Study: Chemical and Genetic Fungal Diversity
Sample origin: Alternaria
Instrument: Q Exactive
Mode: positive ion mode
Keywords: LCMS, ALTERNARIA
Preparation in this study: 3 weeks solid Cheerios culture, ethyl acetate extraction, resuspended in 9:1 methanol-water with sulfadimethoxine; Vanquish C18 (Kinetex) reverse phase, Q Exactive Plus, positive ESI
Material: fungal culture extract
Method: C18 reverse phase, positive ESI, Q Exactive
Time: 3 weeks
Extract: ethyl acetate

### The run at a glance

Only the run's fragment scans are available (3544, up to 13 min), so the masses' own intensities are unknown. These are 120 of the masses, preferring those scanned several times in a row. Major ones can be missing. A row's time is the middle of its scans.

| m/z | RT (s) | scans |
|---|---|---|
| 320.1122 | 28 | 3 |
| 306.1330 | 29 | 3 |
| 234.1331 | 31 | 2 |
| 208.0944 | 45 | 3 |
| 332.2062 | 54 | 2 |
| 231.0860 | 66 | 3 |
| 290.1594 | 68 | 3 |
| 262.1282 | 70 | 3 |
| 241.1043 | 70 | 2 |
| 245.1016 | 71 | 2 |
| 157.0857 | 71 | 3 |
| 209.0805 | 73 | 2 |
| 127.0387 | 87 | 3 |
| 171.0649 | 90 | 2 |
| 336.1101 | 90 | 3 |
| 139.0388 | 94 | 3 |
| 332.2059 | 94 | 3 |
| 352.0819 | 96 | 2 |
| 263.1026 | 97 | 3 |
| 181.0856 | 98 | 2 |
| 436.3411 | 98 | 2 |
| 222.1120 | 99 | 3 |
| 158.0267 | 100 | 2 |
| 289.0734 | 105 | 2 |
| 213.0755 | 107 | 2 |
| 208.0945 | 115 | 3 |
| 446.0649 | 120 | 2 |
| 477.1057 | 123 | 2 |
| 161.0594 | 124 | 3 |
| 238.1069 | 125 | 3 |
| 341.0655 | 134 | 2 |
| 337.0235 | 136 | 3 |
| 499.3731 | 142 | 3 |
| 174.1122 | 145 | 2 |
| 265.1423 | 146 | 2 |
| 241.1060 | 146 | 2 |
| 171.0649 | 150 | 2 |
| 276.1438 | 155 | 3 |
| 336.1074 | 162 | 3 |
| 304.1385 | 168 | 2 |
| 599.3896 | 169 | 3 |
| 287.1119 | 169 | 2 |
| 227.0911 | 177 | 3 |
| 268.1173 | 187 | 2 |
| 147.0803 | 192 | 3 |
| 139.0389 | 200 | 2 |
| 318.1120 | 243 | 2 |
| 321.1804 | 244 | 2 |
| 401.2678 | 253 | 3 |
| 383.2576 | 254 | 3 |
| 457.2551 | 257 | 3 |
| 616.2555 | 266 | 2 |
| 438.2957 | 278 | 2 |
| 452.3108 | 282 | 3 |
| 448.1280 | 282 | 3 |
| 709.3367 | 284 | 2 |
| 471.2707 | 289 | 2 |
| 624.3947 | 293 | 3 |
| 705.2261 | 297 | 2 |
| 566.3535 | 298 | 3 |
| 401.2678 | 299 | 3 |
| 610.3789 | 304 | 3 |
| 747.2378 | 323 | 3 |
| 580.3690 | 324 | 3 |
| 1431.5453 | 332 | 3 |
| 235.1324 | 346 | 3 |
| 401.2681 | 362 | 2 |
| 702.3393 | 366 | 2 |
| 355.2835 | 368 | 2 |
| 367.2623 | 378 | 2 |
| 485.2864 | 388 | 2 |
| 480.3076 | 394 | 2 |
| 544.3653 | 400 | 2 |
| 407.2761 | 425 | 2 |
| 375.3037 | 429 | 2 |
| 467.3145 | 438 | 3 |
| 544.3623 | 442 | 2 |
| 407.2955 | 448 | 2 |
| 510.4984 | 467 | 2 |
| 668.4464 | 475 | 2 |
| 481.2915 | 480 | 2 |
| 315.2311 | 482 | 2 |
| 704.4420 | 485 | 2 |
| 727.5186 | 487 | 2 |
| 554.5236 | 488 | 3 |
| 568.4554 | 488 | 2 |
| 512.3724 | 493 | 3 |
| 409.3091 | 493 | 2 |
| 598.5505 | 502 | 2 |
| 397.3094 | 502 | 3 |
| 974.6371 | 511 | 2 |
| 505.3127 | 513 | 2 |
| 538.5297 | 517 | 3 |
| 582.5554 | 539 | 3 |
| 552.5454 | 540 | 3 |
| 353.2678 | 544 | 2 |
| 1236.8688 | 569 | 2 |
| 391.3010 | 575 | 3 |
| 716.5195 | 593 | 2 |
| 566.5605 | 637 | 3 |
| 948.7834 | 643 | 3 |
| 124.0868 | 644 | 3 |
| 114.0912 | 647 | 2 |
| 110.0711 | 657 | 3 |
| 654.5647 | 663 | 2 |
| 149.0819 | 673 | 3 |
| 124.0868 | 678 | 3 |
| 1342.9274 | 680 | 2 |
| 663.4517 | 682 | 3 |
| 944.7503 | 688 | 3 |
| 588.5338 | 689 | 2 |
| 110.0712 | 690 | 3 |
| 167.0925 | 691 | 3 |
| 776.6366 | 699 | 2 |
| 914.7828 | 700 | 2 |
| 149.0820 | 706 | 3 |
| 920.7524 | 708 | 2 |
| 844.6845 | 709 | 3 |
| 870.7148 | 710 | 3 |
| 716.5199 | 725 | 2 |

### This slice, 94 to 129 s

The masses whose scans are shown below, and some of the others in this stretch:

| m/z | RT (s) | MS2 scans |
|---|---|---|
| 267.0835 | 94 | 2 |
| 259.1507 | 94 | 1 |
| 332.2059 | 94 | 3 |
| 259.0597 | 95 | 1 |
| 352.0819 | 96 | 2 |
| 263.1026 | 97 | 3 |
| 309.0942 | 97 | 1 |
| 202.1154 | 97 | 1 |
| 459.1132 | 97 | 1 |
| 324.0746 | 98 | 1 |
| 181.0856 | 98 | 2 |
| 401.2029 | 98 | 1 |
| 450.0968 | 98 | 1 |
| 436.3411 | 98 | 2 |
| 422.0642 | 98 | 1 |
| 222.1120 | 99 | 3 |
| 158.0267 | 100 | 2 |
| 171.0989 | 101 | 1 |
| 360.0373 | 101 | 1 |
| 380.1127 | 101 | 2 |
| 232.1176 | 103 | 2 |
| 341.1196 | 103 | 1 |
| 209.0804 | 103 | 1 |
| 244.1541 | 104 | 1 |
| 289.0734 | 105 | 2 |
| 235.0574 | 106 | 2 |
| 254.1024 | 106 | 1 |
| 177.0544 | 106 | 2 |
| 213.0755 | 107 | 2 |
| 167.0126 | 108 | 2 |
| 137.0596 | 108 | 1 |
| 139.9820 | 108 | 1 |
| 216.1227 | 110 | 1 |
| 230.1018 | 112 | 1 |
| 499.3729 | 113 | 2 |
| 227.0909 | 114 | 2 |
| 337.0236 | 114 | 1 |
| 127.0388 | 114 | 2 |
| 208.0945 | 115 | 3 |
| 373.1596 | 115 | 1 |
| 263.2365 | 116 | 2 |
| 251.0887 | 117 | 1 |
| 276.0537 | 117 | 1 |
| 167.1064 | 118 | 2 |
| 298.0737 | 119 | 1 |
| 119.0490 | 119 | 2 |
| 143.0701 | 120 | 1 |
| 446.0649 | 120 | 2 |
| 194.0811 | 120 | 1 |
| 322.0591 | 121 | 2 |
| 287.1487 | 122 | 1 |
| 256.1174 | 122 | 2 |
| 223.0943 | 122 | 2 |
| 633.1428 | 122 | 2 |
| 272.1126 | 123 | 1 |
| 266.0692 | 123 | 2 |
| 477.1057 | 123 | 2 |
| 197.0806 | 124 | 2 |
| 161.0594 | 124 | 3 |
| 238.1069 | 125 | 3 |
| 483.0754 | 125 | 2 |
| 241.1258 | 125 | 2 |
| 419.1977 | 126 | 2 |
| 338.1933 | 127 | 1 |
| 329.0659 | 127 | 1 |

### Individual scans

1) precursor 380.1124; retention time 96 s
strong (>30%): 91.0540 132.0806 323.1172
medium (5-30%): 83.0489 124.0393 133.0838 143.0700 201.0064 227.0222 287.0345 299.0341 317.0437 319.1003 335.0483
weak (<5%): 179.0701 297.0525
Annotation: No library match. No confident formula. Low-mass fragments fit 143.0700 C7H11O3+, 132.0806 C9H10N+, 124.0393 C6H6NO2+, 91.0540 C7H7+, 83.0489 C5H7O+. Possible markers: 91.0540 (benzyl or tropylium).

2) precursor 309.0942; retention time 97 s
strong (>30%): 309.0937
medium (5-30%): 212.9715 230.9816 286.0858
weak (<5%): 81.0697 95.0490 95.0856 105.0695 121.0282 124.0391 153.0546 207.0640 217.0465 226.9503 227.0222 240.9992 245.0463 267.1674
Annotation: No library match. No confident formula. Low-mass fragments fit 153.0546 C8H9O3+, 124.0391 C6H6NO2+, 105.0695 C8H9+, 95.0856 C7H11+, 95.0490 C6H7O+, 81.0697 C6H9+.

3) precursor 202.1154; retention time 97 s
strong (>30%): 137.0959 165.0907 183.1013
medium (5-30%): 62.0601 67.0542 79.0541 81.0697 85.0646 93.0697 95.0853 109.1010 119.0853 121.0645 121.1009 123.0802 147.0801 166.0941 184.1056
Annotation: C10H17O4+; most likely C10H16O4 as [M+H]+. No structure assigned. The selected precursor is its M+1 isotope peak. Confidence 0.74.

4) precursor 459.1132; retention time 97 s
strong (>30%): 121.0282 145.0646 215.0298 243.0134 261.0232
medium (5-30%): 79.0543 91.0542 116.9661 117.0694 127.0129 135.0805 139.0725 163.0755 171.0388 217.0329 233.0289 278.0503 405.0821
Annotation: Reads as calcium adduct ion (CaC14H26N3O10Na+). Confidence 0.61.

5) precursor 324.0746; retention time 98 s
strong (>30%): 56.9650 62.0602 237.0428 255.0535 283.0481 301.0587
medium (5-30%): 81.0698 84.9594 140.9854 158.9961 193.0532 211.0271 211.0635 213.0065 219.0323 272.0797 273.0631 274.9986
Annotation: Reads as metal adduct ion. Confidence 0.71.

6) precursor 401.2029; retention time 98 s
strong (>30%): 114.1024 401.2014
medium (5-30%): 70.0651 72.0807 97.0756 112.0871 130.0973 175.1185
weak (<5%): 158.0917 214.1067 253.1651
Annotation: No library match. Tentative formulas, best first: C17H29N4O7+, score 0.11; C18H33N4O2S2+, score 0.10. Low-mass fragments fit 130.0973 C5H12N3O+, 114.1024 C5H12N3+, 112.0871 C5H10N3+, 97.0756 C5H9N2+, 72.0807 C4H10N+, 70.0651 C4H8N+. Possible markers: 70.0651 (proline immonium).

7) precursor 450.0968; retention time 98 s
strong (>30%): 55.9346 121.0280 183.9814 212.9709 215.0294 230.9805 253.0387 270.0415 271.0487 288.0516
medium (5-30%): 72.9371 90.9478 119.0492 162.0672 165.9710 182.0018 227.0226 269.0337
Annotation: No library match. No confident formula.

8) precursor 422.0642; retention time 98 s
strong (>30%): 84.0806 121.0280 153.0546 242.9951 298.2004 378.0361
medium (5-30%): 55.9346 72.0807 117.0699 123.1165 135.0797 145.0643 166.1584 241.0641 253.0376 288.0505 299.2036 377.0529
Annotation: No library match. No confident formula. Low-mass fragments fit 166.1584 C11H20N+, 153.0546 C8H9O3+, 123.1165 C9H15+, 117.0699 C9H9+, 84.0806 C5H10N+, 72.0807 C4H10N+. Possible markers: 84.0806 (lysine or pipecolate immonium).

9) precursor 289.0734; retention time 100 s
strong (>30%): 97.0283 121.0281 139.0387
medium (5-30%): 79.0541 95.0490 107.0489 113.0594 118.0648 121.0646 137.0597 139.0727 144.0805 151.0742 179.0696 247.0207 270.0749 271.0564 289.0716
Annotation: C12H17O6S+; most likely C12H16O6S as [M+H]+. No structure assigned. Confidence 0.79.
Peak formulas, by exact mass: m/z 79.0541 C6H7+ | m/z 95.0490 C6H7O+ loss of C6H10O5S | m/z 97.0283 C5H5O2+ loss of C7H12O4S | m/z 107.0489 C7H7O+ loss of C5H10O5S | m/z 113.0594 C6H9O2+ loss of C6H8O4S | m/z 121.0281 C7H5O2+ loss of C5H12O4S | m/z 121.0646 C8H9O+ loss of C4H8O5S | m/z 137.0597 C8H9O2+ loss of C4H8O4S | m/z 139.0387 C7H7O3+ loss of C5H10O3S | m/z 151.0742 C9H11O2+ loss of C3H6O4S | m/z 179.0696 C10H11O3+ loss of C2H6O3S | m/z 289.0716 precursor

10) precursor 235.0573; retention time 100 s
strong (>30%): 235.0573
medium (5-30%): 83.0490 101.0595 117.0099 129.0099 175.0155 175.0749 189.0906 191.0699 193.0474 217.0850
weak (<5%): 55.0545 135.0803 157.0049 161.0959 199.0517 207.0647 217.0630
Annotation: Ion formula probably C10H12NaO5+.

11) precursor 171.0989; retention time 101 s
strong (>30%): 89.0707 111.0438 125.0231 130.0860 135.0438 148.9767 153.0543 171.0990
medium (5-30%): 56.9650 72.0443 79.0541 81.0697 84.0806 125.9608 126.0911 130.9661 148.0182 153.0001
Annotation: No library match. No confident formula. Low-mass fragments fit 130.0860 C6H12NO2+, 126.0911 C7H12NO+, 111.0438 C6H7O2+.

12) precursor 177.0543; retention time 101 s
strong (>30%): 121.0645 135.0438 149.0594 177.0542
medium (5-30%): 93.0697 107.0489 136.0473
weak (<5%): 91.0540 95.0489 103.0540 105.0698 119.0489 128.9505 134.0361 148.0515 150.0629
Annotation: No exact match. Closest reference: 3-(2-hydroxyphenyl)propanoate, O=C(O)CCc1ccccc1O ([M+H-H2O]+ 149.0597), shifted by +27.9949 (+CO). That gives C10H9O3+. The formula is firmer than the structure.
Peak formulas, by exact mass: m/z 91.0540 C7H7+ loss of C3H2O3 | m/z 93.0697 C7H9+ loss of C3O3 | m/z 95.0489 C6H7O+ loss of C4H2O2 | m/z 103.0540 C8H7+ loss of C2H2O3 | m/z 107.0489 C7H7O+ loss of C3H2O2 | m/z 119.0489 C8H7O+ loss of C2H2O2 | m/z 121.0645 C8H9O+ loss of C2O2 | m/z 135.0438 C8H7O2+ loss of C2H2O | m/z 149.0594 C9H9O2+ loss of CO | m/z 177.0542 precursor

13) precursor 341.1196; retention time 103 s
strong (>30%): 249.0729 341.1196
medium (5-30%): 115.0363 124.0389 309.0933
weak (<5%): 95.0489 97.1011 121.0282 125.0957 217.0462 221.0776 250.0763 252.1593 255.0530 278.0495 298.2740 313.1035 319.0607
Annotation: C14H22NaO8+; most likely C14H22O8 as [M+Na]+. No structure assigned. Confidence 0.98.
Peak formulas, by exact mass: m/z 97.1011 C7H13+ | m/z 115.0363 C3H8NaO3+ | m/z 125.0957 C8H13O+ | m/z 221.0776 C10H14NaO4+ loss of C4H8O4 | m/z 249.0729 C11H14NaO5+ loss of C3H8O3 | m/z 309.0933 C13H18NaO7+ loss of CH4O | m/z 341.1196 precursor

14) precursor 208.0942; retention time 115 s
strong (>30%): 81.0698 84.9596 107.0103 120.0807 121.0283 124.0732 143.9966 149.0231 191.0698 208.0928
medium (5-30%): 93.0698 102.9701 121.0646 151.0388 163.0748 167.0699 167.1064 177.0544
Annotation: C9H15NNaO3+; most likely C9H15NO3 as [M+Na]+. No structure assigned. Another ion of the same compound would help confirm this. Confidence 0.77.
Peak formulas, by exact mass: m/z 81.0698 C6H9+ loss of C3H6NNaO3 | m/z 93.0698 C7H9+ loss of C2H6NNaO3 | m/z 107.0103 C4H4NaO2+ loss of C5H11NO | m/z 120.0807 C8H10N+ | m/z 121.0283 C7H5O2+ | m/z 121.0646 C8H9O+ | m/z 124.0732 C5H11NNaO+ loss of C4H4O2 | m/z 167.0699 C9H11O3+ | m/z 208.0928 precursor

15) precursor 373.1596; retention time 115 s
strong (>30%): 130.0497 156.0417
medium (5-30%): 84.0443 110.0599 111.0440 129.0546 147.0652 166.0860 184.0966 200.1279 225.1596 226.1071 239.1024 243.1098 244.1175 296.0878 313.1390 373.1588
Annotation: Ion formula probably C16H25N2O8+. Confidence 0.89.
Peak formulas, by exact mass: m/z 84.0443 C4H6NO+ | m/z 110.0599 C6H8NO+ | m/z 111.0440 C6H7O2+ | m/z 129.0546 C6H9O3+ | m/z 130.0497 C5H8NO3+ | m/z 147.0652 C6H11O4+ | m/z 156.0417 C7H8O4+• | m/z 166.0860 C9H12NO2+ | m/z 184.0966 C9H14NO3+ loss of C7H11NO5 | m/z 200.1279 C10H18NO3+ loss of C6H7NO5 | m/z 225.1596 C12H21N2O2+ loss of C4H4O6 | m/z 226.1071 C11H16NO4+ loss of C5H9NO4 | m/z 239.1024 C11H15N2O4+ loss of C5H10O4 | m/z 243.1098 C11H17NO5+• | m/z 244.1175 C11H18NO5+ loss of C5H7NO3 | m/z 296.0878 C14H16O7+• | m/z 313.1390 C14H21N2O6+ loss of C2H4O2 | m/z 373.1588 precursor

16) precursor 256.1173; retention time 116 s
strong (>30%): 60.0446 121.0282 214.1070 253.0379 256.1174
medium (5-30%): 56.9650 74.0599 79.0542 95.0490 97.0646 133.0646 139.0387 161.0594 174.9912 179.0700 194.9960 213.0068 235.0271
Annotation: Ion formula probably C12H18NO5+. Confidence 0.81.
Peak formulas, by exact mass: m/z 60.0446 C2H6NO+ loss of C10H12O4 | m/z 74.0599 C3H8NO+ loss of C9H10O4 | m/z 79.0542 C6H7+ loss of C6H11NO5 | m/z 95.0490 C6H7O+ loss of C6H11NO4 | m/z 97.0646 C6H9O+ loss of C6H9NO4 | m/z 121.0282 C7H5O2+ loss of C5H13NO3 | m/z 133.0646 C9H9O+ loss of C3H9NO4 | m/z 139.0387 C7H7O3+ loss of C5H11NO2 | m/z 161.0594 C10H9O2+ | m/z 179.0700 C10H11O3+ loss of C2H7NO2 | m/z 214.1070 C10H16NO4+ loss of C2H2O | m/z 256.1174 precursor

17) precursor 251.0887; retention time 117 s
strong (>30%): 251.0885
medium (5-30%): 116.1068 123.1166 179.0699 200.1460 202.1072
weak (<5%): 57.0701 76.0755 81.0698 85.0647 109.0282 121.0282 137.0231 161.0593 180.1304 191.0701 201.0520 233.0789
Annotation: C11H16NaO5+; most likely C11H16O5 as [M+Na]+. No structure assigned. A better scan would help confirm this. Confidence 0.86.
Peak formulas, by exact mass: m/z 57.0701 C4H9+ loss of C7H7NaO5 | m/z 81.0698 C6H9+ loss of C5H7NaO5 | m/z 85.0647 C5H9O+ loss of C6H7NaO4 | m/z 109.0282 C6H5O2+ loss of C5H11NaO3 | m/z 121.0282 C7H5O2+ | m/z 123.1166 C9H15+ loss of C2HNaO5 | m/z 137.0231 C7H5O3+ | m/z 161.0593 C10H9O2+ | m/z 179.0699 C10H11O3+ | m/z 191.0701 C11H11O3+ | m/z 233.0789 C11H14NaO4+ loss of H2O | m/z 251.0885 precursor

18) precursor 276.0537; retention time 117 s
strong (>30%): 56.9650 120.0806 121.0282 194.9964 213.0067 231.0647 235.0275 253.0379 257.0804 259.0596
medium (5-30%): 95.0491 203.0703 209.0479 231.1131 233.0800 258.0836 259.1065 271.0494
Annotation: Reads as metal adduct ion. Confidence 0.65.

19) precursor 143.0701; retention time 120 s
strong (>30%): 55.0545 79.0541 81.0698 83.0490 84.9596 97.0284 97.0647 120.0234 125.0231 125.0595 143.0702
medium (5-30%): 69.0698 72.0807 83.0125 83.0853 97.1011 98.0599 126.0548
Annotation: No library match. No confident formula. Precursor loses H2O to 125.0595, CH2O2 to 97.0647, C2H6O to 97.0284, CH2O2 + H2O to 79.0541. Low-mass fragments fit 125.0595 C7H9O2+, 98.0599 C5H8NO+, 97.0647 C6H9O+, 97.0284 C5H5O2+, 83.0853 C6H11+, 83.0490 C5H7O+, 83.0125 C4H3O2+, 81.0698 C6H9+, 79.0541 C6H7+, 69.0698 C5H9+, 55.0545 C4H7+.

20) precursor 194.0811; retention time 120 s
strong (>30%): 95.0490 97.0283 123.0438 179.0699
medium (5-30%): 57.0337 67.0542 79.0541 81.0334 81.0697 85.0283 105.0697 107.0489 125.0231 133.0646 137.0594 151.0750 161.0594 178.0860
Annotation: The ion is C10H12NO3+. A better scan would help confirm this. Confidence 0.94.
Peak formulas, by exact mass: m/z 57.0337 C3H5O+ loss of C7H7NO2 | m/z 67.0542 C5H7+ loss of C5H5NO3 | m/z 79.0541 C6H7+ loss of C4H5NO3 | m/z 81.0334 C5H5O+ loss of C5H7NO2 | m/z 81.0697 C6H9+ loss of C4H3NO3 | m/z 85.0283 C4H5O2+ loss of C6H7NO | m/z 95.0490 C6H7O+ loss of C4H5NO2 | m/z 97.0283 C5H5O2+ loss of C5H7NO | m/z 105.0697 C8H9+ loss of C2H3NO3 | m/z 107.0489 C7H7O+ loss of C3H5NO2 | m/z 123.0438 C7H7O2+ loss of C3H5NO | m/z 125.0231 C6H5O3+ loss of C4H7N | m/z 133.0646 C9H9O+ loss of CH3NO2 | m/z 137.0594 C8H9O2+ loss of C2H3NO | m/z 151.0750 C9H11O2+ loss of HNCO

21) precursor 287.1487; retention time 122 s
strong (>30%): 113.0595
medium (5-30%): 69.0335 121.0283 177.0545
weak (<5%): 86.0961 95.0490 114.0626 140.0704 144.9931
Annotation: [M+H]+ of C14H22O6; a weak lead is C=C(C)C(=O)OCCOCCOCCOC(=O)C(=C)C or something close to it. Confidence 0.51.
Candidates for C14H22O6 [M+H]+, with the chance of each: C=C(C)C(=O)OCCOCCOCCOC(=O)C(=C)C 0.38 | none of these 0.62
Peak formulas, by exact mass: m/z 69.0335 C4H5O+ | m/z 113.0595 C6H9O2+ loss of C8H14O4 | m/z 121.0283 C7H5O2+

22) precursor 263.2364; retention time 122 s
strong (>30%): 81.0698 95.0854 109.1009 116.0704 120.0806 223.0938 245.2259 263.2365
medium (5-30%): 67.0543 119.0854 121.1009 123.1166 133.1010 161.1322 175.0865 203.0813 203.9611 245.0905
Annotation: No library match. No confident formula. Precursor loses H2O to 245.2259. Low-mass fragments fit 161.1322 C12H17+, 133.1010 C10H13+, 123.1166 C9H15+, 119.0854 C9H11+, 109.1009 C8H13+, 95.0854 C7H11+, 81.0698 C6H9+, 67.0543 C5H7+.

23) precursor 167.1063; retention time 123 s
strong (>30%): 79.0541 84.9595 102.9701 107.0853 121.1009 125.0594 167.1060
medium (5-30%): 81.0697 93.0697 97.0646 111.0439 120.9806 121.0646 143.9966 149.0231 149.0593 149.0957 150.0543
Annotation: C10H15O2+; most likely C10H14O2 as [M+H]+. No structure assigned. Confidence 0.75.
Candidates for C10H14O2 [M+H]+, with the chance of each: Perillic acid, C=C(C)C1CC=C(C(=O)O)CC1 0.20 | myrtenic acid, CC1(C)C2CC=C(C(=O)O)C1C2 0.06 | none of these 0.74
Peak formulas, by exact mass: m/z 79.0541 C6H7+ loss of C4H8O2 | m/z 81.0697 C6H9+ loss of C4H6O2 | m/z 93.0697 C7H9+ loss of C3H6O2 | m/z 97.0646 C6H9O+ loss of C4H6O | m/z 107.0853 C8H11+ loss of C2H4O2 | m/z 111.0439 C6H7O2+ loss of C4H8 | m/z 121.0646 C8H9O+ loss of C2H6O | m/z 125.0594 C7H9O2+ loss of C3H6 | m/z 149.0957 C10H13O+ loss of H2O | m/z 167.1060 precursor

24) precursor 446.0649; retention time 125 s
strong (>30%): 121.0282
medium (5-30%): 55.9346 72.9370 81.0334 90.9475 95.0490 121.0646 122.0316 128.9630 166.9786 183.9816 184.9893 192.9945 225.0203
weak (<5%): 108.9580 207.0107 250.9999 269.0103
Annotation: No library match. Tentative formulas, best first: C19H16N3O8S+, score 0.09. Low-mass fragments fit 121.0646 C8H9O+, 95.0490 C6H7O+, 81.0334 C5H5O+.

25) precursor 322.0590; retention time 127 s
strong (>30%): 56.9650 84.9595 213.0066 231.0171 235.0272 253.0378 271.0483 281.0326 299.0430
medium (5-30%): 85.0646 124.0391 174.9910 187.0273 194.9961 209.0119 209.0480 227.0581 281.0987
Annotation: Reads as calcium adduct ion (CaC13H16NO6+). Confidence 0.72.

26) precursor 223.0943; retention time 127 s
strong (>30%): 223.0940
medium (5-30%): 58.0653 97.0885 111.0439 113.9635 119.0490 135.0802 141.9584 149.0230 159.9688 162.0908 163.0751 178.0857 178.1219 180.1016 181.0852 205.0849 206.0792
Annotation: Ion formula probably C10H16NaO4+. A better scan would help confirm this.

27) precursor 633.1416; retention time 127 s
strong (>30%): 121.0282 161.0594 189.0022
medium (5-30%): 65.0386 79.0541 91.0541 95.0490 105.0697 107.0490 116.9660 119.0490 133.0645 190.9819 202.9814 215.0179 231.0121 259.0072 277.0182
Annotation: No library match. Tentative formulas, best first: C27H30NaO16+, score 0.41; C29H29O16+, score 0.31. Low-mass fragments fit 107.0490 C7H7O+, 105.0697 C8H9+, 95.0490 C6H7O+, 91.0541 C7H7+, 79.0541 C6H7+, 65.0386 C5H5+.

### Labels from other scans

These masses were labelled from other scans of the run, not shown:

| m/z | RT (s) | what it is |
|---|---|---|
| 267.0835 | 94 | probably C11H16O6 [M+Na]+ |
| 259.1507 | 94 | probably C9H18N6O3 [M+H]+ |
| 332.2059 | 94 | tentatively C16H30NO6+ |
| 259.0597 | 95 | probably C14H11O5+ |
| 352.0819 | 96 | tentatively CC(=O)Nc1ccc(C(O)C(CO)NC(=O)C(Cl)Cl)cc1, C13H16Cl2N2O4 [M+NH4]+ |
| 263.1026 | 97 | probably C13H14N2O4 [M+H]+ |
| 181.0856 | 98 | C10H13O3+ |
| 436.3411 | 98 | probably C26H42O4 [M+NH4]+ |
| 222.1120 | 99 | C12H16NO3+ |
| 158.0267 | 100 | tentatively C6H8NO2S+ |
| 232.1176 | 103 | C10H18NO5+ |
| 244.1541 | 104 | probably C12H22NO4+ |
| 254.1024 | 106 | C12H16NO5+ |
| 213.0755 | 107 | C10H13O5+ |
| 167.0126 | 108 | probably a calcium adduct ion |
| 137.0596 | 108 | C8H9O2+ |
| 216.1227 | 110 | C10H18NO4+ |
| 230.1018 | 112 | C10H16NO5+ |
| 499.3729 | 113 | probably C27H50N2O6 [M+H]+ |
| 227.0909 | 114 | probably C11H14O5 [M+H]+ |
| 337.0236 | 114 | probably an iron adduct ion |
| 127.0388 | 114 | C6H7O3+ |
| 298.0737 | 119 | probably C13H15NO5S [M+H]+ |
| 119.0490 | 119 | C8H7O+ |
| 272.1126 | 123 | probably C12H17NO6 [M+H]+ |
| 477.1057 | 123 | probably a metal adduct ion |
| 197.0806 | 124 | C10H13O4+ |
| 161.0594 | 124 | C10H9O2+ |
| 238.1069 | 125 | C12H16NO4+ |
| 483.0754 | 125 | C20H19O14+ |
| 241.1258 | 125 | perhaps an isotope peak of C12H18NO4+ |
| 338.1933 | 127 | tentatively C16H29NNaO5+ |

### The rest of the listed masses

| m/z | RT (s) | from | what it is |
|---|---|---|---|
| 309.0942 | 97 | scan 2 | unlabelled |
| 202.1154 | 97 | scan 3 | perhaps an isotope peak of C10H17O4+ |
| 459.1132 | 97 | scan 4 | probably a calcium adduct ion |
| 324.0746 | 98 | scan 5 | probably a metal adduct ion |
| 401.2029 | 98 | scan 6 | unlabelled |
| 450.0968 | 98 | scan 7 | unlabelled |
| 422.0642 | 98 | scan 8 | unlabelled |
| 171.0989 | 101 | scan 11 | unlabelled |
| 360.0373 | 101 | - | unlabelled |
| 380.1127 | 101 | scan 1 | unlabelled |
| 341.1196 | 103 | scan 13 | probably C14H22O8 [M+Na]+ |
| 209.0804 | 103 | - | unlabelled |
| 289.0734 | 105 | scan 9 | probably C12H16O6S [M+H]+ |
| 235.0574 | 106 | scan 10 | tentatively C10H12NaO5+ |
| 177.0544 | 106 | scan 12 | C10H9O3+ |
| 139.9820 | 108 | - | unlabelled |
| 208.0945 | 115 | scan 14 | probably C9H15NO3 [M+Na]+ |
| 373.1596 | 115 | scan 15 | tentatively C16H25N2O8+ |
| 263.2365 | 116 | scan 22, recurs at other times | unlabelled (perhaps background, or a peak's tail) |
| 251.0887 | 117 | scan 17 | probably C11H16O5 [M+Na]+ |
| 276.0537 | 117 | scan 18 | probably a metal adduct ion |
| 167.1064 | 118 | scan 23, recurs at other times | probably C10H14O2 [M+H]+ (perhaps background, or a peak's tail) |
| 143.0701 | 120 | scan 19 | unlabelled |
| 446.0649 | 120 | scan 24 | unlabelled |
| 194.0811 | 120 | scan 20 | probably C10H12NO3+ |
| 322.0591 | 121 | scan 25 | probably a calcium adduct ion |
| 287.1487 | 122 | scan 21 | tentatively C=C(C)C(=O)OCCOCCOCCOC(=O)C(=C)C or an isomer, C14H22O6 [M+H]+, usually a lab contaminant |
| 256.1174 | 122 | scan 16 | tentatively C12H18NO5+ |
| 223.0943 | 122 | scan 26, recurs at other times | tentatively C10H16NaO4+ (perhaps background, or a peak's tail) |
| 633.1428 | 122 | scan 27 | unlabelled |
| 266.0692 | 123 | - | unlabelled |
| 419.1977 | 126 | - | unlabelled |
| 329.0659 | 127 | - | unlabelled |